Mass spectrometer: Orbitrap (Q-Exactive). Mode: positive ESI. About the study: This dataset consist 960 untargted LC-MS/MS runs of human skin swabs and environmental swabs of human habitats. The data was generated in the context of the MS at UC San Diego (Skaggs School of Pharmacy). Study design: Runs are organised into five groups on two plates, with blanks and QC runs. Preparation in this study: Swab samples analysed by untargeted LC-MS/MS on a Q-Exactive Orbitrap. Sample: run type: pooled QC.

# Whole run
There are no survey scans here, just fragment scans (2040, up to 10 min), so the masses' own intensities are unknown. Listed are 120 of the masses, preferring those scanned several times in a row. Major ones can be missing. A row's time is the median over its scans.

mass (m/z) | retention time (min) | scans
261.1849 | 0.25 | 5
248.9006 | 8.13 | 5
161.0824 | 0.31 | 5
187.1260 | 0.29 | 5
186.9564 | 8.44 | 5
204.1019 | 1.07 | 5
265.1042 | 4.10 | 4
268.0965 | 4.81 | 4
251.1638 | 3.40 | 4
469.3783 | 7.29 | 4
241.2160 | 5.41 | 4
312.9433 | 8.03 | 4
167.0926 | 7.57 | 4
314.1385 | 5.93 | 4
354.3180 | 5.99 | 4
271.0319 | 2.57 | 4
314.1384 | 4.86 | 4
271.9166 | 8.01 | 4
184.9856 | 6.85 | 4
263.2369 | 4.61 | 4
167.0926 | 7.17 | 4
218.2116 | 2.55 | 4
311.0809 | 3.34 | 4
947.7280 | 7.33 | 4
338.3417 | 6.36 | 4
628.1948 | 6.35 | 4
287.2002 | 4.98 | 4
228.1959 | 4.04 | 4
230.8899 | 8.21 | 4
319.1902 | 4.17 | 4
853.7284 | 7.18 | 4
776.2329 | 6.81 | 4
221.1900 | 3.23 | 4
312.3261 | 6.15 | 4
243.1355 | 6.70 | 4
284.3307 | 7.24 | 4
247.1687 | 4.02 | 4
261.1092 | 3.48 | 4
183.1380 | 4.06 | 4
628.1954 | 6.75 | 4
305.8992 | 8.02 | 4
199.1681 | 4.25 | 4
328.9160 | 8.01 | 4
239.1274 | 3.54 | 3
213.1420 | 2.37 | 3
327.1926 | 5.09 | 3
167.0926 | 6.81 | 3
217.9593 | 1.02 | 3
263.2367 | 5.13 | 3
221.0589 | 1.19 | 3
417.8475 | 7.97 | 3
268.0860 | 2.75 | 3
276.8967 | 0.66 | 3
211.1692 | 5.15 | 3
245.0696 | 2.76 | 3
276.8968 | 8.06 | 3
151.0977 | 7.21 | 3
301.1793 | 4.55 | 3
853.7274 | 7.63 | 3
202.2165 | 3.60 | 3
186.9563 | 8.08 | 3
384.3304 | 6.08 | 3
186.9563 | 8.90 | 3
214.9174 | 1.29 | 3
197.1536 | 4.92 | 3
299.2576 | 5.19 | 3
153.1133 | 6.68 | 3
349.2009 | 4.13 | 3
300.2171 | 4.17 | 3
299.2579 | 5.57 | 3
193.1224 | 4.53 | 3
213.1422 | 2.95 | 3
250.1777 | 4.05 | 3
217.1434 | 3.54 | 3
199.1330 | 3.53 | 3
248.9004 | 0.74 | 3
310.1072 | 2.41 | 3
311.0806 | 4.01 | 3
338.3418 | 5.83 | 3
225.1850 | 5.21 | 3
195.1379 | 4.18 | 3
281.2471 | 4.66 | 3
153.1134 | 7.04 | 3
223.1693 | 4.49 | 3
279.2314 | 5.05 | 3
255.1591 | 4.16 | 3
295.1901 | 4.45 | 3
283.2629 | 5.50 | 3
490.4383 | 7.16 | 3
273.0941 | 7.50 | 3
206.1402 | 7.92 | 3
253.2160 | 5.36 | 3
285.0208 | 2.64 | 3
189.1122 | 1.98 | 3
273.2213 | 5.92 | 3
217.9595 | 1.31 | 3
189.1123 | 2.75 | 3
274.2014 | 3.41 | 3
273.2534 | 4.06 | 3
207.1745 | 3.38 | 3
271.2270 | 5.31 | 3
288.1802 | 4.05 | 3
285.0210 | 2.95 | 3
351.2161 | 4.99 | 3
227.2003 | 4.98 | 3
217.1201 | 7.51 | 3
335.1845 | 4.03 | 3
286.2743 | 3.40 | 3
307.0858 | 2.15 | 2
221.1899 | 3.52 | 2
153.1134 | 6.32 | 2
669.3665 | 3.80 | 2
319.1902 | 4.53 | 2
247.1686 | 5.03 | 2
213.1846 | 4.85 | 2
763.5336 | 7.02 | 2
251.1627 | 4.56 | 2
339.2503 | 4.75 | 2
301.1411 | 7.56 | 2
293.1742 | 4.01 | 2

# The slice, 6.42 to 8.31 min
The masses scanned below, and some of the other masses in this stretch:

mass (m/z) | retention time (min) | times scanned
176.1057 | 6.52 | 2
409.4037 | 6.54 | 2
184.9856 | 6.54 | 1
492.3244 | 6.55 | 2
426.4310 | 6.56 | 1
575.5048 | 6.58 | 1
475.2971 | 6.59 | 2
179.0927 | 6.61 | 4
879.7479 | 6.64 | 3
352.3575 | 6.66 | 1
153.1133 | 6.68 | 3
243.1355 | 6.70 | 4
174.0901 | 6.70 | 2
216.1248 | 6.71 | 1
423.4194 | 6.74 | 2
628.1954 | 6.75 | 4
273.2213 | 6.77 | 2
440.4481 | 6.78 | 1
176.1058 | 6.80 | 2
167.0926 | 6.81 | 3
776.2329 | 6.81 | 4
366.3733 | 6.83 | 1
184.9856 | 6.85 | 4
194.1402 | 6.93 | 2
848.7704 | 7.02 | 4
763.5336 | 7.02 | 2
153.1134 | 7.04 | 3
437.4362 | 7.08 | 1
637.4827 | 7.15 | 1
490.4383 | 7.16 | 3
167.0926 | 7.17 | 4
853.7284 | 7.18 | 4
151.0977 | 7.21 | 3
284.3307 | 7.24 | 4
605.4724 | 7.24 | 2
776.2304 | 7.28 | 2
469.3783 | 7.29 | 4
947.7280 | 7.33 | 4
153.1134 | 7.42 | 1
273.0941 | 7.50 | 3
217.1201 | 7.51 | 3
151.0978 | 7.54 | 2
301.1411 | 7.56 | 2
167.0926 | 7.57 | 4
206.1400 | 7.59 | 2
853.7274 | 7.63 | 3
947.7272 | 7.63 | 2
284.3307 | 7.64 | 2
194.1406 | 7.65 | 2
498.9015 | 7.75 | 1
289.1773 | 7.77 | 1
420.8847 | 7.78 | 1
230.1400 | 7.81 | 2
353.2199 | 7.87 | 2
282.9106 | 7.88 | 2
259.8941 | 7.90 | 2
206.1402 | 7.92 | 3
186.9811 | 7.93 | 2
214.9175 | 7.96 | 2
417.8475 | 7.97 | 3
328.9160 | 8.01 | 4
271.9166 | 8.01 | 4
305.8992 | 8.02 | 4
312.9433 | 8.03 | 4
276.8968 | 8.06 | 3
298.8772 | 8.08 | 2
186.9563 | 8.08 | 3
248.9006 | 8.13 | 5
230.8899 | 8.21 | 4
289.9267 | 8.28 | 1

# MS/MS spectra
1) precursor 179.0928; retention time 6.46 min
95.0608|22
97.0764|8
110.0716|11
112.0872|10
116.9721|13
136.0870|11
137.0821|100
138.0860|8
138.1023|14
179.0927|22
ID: C8H11N4O+; most likely C8H10N4O as [M+H]+. No structure assigned. (p = 0.84).
Annotated peaks: 95.0608: C5H7N2+ loss of C3H4N2O; 97.0764: C5H9N2+ loss of C3H2N2O; 110.0716: C5H8N3+ loss of C3H3NO; 112.0872: C5H10N3+ loss of C3HNO; 136.0870: C7H10N3+ loss of HNCO; 137.0821: C6H9N4+ loss of C2H2O; 179.0927: precursor

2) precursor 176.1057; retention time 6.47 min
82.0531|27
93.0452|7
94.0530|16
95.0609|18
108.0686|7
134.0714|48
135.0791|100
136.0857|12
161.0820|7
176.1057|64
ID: By mass alone: 134.0714 C7H8N3+. Formula: undetermined. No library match.

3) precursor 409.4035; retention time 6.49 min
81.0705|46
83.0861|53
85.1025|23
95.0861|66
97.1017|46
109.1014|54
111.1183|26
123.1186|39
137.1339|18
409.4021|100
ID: Ranked ion formulas (unconfirmed): C27H53O2+ 0.72. If right, neutral C27H52O2, [M+H]+. If C27H53O2+: assigned product ions: 109.1014 C8H13+, 97.1017 C7H13+, 95.0861 C7H11+, 83.0861 C6H11+, 81.0705 C6H9+. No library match.

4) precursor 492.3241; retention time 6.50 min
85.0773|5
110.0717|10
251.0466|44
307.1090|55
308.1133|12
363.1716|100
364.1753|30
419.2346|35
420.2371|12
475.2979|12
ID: [M+NH4]+ of C28H43O4P; best candidate, uncertain: bis(2,4-ditert-butylphenyl) hydrogen phosphate, CC(C)(C)c1ccc(OP(=O)(O)Oc2ccc(C(C)(C)C)cc2C(C)(C)C)c(C(C)(C)C)c1. (p = 0.63). Class: Organic phosphoric acids and derivatives.
Ranked candidates for C28H43O4P [M+NH4]+: bis(2,4-ditert-butylphenyl) hydrogen phosphate, CC(C)(C)c1ccc(OP(=O)(O)Oc2ccc(C(C)(C)C)cc2C(C)(C)C)c(C(C)(C)C)c1: 0.63; bis(2,6-ditert-butylphenyl) hydrogen phosphate, CC(C)(C)c1cccc(C(C)(C)C)c1OP(=O)(O)Oc1c(C(C)(C)C)cccc1C(C)(C)C: 0.04; bis(3,5-ditert-butylphenyl) hydrogen phosphate, CC(C)(C)c1cc(OP(=O)(O)Oc2cc(C(C)(C)C)cc(C(C)(C)C)c2)cc(C(C)(C)C)c1: 0.03; none of these: 0.30
Annotated peaks: 251.0466: C12H12O4P+; 307.1090: C16H20O4P+; 363.1716: C20H28O4P+; 419.2346: C24H36O4P+ loss of C4H11N; 475.2979: C28H44O4P+ loss of NH3

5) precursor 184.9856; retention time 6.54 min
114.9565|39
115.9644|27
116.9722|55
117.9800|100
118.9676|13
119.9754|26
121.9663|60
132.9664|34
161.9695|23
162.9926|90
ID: Likely inorganic or metal-containing ion. (p = 0.80)

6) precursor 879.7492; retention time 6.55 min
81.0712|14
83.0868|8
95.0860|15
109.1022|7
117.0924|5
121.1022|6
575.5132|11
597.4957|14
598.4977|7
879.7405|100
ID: By mass alone: 109.1022 C8H13+, 95.0860 C7H11+. Formula: undetermined. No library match.

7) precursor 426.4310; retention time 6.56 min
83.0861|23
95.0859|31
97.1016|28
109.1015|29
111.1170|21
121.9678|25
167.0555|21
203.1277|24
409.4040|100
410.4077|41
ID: Best ion formula, uncertain: C27H56NO2+. This ion alone may not settle the call. (p = 0.88).
Annotated peaks: 83.0861: C6H11+; 95.0859: C7H11+; 97.1016: C7H13+; 109.1015: C8H13+; 111.1170: C8H15+; 409.4040: C27H53O2+ loss of NH3

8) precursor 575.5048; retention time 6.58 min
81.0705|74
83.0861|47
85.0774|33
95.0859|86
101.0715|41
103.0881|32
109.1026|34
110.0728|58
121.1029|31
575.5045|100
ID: Best ion formula, uncertain: C37H67O4+.

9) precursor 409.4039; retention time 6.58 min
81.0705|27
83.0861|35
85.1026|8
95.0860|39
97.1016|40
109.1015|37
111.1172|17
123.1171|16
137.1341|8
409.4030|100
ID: C27H53O2+; most likely C27H52O2 as [M+H]+. No structure assigned. (p = 0.91).
Annotated peaks: 81.0705: C6H9+; 83.0861: C6H11+; 95.0860: C7H11+; 97.1016: C7H13+; 109.1015: C8H13+; 111.1172: C8H15+; 123.1171: C9H15+; 409.4030: precursor

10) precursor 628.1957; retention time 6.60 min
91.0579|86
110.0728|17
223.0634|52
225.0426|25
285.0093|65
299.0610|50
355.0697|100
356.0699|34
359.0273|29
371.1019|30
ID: Likely siloxane background ion. (p = 0.95)

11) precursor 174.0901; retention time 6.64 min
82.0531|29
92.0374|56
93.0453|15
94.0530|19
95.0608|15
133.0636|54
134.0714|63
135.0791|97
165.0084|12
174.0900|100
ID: By mass alone: 134.0714 C7H8N3+. Formula: undetermined. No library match.

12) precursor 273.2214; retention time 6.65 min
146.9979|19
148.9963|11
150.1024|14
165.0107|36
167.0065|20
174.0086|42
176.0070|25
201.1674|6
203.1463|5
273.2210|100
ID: Best ion formula, uncertain: C19H29O+. This scan alone may not settle the call. Some main peaks are unassigned, so the spectrum may be mixed.

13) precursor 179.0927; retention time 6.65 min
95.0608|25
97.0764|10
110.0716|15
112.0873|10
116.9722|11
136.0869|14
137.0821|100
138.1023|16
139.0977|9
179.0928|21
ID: C8H11N4O+; most likely C8H10N4O as [M+H]+. No structure assigned. (p = 0.84).
Annotated peaks: 95.0608: C5H7N2+ loss of C3H4N2O; 97.0764: C5H9N2+ loss of C3H2N2O; 110.0716: C5H8N3+ loss of C3H3NO; 112.0873: C5H10N3+ loss of C3HNO; 136.0869: C7H10N3+ loss of HNCO; 137.0821: C6H9N4+ loss of C2H2O; 179.0928: precursor

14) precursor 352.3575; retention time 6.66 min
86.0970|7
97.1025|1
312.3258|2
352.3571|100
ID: The ion is C23H46NO+. (p = 0.95).
Annotated peaks: 86.0970: C5H12N+; 312.3258: C20H42NO+ loss of C3H4; 352.3571: precursor

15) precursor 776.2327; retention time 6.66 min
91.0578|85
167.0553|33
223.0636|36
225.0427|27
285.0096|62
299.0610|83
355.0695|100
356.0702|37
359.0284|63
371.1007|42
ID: Likely siloxane background ion. (p = 0.95)

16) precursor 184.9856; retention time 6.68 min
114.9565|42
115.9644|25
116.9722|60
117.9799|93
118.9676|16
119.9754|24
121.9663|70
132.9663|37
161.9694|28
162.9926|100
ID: Likely inorganic or metal-containing ion. (p = 0.80)

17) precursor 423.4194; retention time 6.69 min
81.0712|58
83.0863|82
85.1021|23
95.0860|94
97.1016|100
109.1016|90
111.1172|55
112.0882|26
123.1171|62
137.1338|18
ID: Ranked ion formulas (unconfirmed): C28H55O2+ 0.82. If right, neutral C28H54O2, [M+H]+. If C28H55O2+: peaks explained: 123.1171 C9H15+, 111.1172 C8H15+, 109.1016 C8H13+, 97.1016 C7H13+, 95.0860 C7H11+, 85.1021 C6H13+, 83.0863 C6H11+. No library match.

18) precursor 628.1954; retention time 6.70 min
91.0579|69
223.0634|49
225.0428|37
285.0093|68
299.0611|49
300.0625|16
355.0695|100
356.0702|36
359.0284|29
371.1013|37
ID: Likely siloxane background ion. (p = 0.95)

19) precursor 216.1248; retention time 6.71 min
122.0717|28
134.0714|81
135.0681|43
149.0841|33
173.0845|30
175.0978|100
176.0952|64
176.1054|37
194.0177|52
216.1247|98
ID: Best ion formula, uncertain: C11H14N5+. The call may need more than this one scan.

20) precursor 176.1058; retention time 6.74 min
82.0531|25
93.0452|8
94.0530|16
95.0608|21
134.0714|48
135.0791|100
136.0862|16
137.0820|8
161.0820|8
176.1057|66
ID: By mass alone: 134.0714 C7H8N3+. Formula: undetermined. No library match.

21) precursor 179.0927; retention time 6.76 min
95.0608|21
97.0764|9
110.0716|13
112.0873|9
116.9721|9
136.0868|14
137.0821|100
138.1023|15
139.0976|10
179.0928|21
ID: C8H11N4O+; most likely C8H10N4O as [M+H]+. No structure assigned. (p = 0.84).
Annotated peaks: 95.0608: C5H7N2+ loss of C3H4N2O; 97.0764: C5H9N2+ loss of C3H2N2O; 110.0716: C5H8N3+ loss of C3H3NO; 112.0873: C5H10N3+ loss of C3HNO; 136.0868: C7H10N3+ loss of HNCO; 137.0821: C6H9N4+ loss of C2H2O; 179.0928: precursor

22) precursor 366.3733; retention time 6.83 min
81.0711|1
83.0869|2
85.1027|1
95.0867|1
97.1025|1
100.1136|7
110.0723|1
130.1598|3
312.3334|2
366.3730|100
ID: Best ion formula, uncertain: C24H48NO+.

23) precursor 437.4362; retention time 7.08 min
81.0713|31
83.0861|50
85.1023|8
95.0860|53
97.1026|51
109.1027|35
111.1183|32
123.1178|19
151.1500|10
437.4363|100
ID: By mass alone: 123.1178 C9H15+, 95.0860 C7H11+, 83.0861 C6H11+. Formula: undetermined. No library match.

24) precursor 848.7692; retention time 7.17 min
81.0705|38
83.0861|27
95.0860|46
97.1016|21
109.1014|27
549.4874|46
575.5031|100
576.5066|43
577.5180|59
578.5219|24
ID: triacylglycerol; TG 50:2; C53H98O6; [M+NH4]+. Sum composition; the individual chains are not resolved.
Annotated peaks: 81.0705: C6H9+; 83.0861: C6H11+; 95.0860: C7H11+; 97.1016: C7H13+; 109.1014: C8H13+; 549.4874: C35H65O4+; 575.5031: C37H67O4+; 577.5180: C37H69O4+

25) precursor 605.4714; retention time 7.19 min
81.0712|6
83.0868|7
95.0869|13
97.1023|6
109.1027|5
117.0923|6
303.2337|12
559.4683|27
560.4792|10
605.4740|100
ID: Losses from the precursor: CH2O2 to 559.4683. Formula: undetermined. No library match.

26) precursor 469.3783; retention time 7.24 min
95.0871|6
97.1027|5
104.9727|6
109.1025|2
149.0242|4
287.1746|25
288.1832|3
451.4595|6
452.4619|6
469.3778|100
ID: [M+Na]+ of C26H55O3P; a weak lead is ditridecyl hydrogen phosphite, CCCCCCCCCCCCCOP(O)OCCCCCCCCCCCCC or something close to it.

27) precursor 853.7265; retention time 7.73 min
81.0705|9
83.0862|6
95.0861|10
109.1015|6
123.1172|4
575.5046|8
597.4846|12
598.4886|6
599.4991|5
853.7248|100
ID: Best ion formula, uncertain: C53H98NaO6+.
Annotated peaks: 81.0705: C6H9+; 83.0862: C6H11+; 95.0861: C7H11+; 109.1015: C8H13+; 123.1172: C9H15+; 597.4846: C37H66NaO4+; 853.7248: precursor

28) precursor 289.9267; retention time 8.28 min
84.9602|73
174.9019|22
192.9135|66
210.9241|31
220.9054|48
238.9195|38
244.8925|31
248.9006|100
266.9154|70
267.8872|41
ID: Likely inorganic or metal-containing ion. (p = 0.80)

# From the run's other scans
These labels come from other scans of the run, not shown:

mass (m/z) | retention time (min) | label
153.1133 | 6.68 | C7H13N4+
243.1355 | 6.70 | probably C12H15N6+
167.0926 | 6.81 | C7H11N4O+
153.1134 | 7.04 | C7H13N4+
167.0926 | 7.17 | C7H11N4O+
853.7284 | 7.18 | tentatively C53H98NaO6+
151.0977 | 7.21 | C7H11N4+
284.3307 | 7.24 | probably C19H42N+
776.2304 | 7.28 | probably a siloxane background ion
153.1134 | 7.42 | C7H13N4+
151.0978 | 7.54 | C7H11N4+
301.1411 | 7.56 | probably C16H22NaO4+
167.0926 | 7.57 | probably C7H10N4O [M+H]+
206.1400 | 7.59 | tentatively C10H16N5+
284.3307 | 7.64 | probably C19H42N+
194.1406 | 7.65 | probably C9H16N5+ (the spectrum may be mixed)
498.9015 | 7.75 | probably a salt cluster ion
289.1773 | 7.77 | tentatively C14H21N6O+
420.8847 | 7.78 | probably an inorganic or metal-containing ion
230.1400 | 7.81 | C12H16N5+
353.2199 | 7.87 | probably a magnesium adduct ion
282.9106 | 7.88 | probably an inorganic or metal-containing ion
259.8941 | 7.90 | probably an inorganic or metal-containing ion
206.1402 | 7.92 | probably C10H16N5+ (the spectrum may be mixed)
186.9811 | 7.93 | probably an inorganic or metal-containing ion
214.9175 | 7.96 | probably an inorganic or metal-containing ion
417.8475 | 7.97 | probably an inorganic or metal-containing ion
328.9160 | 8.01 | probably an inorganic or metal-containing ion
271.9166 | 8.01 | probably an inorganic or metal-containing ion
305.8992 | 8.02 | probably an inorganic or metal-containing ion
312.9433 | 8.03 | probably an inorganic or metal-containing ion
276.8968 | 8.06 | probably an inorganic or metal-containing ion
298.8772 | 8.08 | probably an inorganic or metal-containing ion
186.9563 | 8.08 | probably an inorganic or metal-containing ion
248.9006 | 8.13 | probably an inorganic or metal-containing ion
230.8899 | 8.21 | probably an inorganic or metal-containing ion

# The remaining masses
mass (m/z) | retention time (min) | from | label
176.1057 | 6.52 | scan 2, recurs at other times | no label (perhaps background, or a peak's tail)
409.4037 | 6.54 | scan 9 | probably C27H52O2 [M+H]+
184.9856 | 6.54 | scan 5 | probably an inorganic or metal-containing ion
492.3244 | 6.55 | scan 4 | tentatively bis(2,4-ditert-butylphenyl) hydrogen phosphate, C28H43O4P [M+NH4]+, usually a lab contaminant
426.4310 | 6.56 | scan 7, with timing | probably [M+NH4]+ of the molecule that gives 409.4037 (C27H52O2)
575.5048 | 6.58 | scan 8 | tentatively C37H67O4+
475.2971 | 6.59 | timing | probably [M+H]+ of the molecule that gives 492.3244 (C28H43O4P), usually a lab contaminant
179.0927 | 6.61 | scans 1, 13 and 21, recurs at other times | probably C8H10N4O [M+H]+ (perhaps background, or a peak's tail)
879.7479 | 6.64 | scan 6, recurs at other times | no label (perhaps background, or a peak's tail)
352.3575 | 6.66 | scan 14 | C23H46NO+
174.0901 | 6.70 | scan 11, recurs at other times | no label (perhaps background, or a peak's tail)
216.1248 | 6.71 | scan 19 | tentatively C11H14N5+
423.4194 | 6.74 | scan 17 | no label
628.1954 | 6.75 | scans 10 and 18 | probably a siloxane background ion
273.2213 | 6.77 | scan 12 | tentatively C19H29O+ (the spectrum may be mixed)
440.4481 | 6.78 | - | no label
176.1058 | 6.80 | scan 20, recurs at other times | no label (perhaps background, or a peak's tail)
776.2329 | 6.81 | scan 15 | probably a siloxane background ion
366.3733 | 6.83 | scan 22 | tentatively C24H48NO+
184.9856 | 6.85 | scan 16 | probably an inorganic or metal-containing ion
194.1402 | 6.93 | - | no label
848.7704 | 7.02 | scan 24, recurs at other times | TG 50:2, C53H98O6 [M+NH4]+ (perhaps background, or a peak's tail)
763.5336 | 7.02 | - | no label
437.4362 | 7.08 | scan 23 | no label
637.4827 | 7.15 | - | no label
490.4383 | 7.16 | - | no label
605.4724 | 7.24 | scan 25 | no label
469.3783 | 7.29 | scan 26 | tentatively ditridecyl hydrogen phosphite or an isomer, C26H55O3P [M+Na]+, usually a lab contaminant
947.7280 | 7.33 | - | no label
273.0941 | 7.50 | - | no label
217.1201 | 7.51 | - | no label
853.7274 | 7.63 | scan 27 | tentatively C53H98NaO6+
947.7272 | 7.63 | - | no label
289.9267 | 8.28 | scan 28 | probably an inorganic or metal-containing ion

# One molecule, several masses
- At 6.54 min, 2 masses probably come from one molecule, C27H52O2: 409.4037 [M+H]+ and 426.4310 [M+NH4]+.
- At 6.55 min, 2 masses probably come from one molecule, tentatively bis(2,4-ditert-butylphenyl) hydrogen phosphate (C28H43O4P), usually a lab contaminant: 492.3244 [M+NH4]+ and 475.2971 [M+H]+.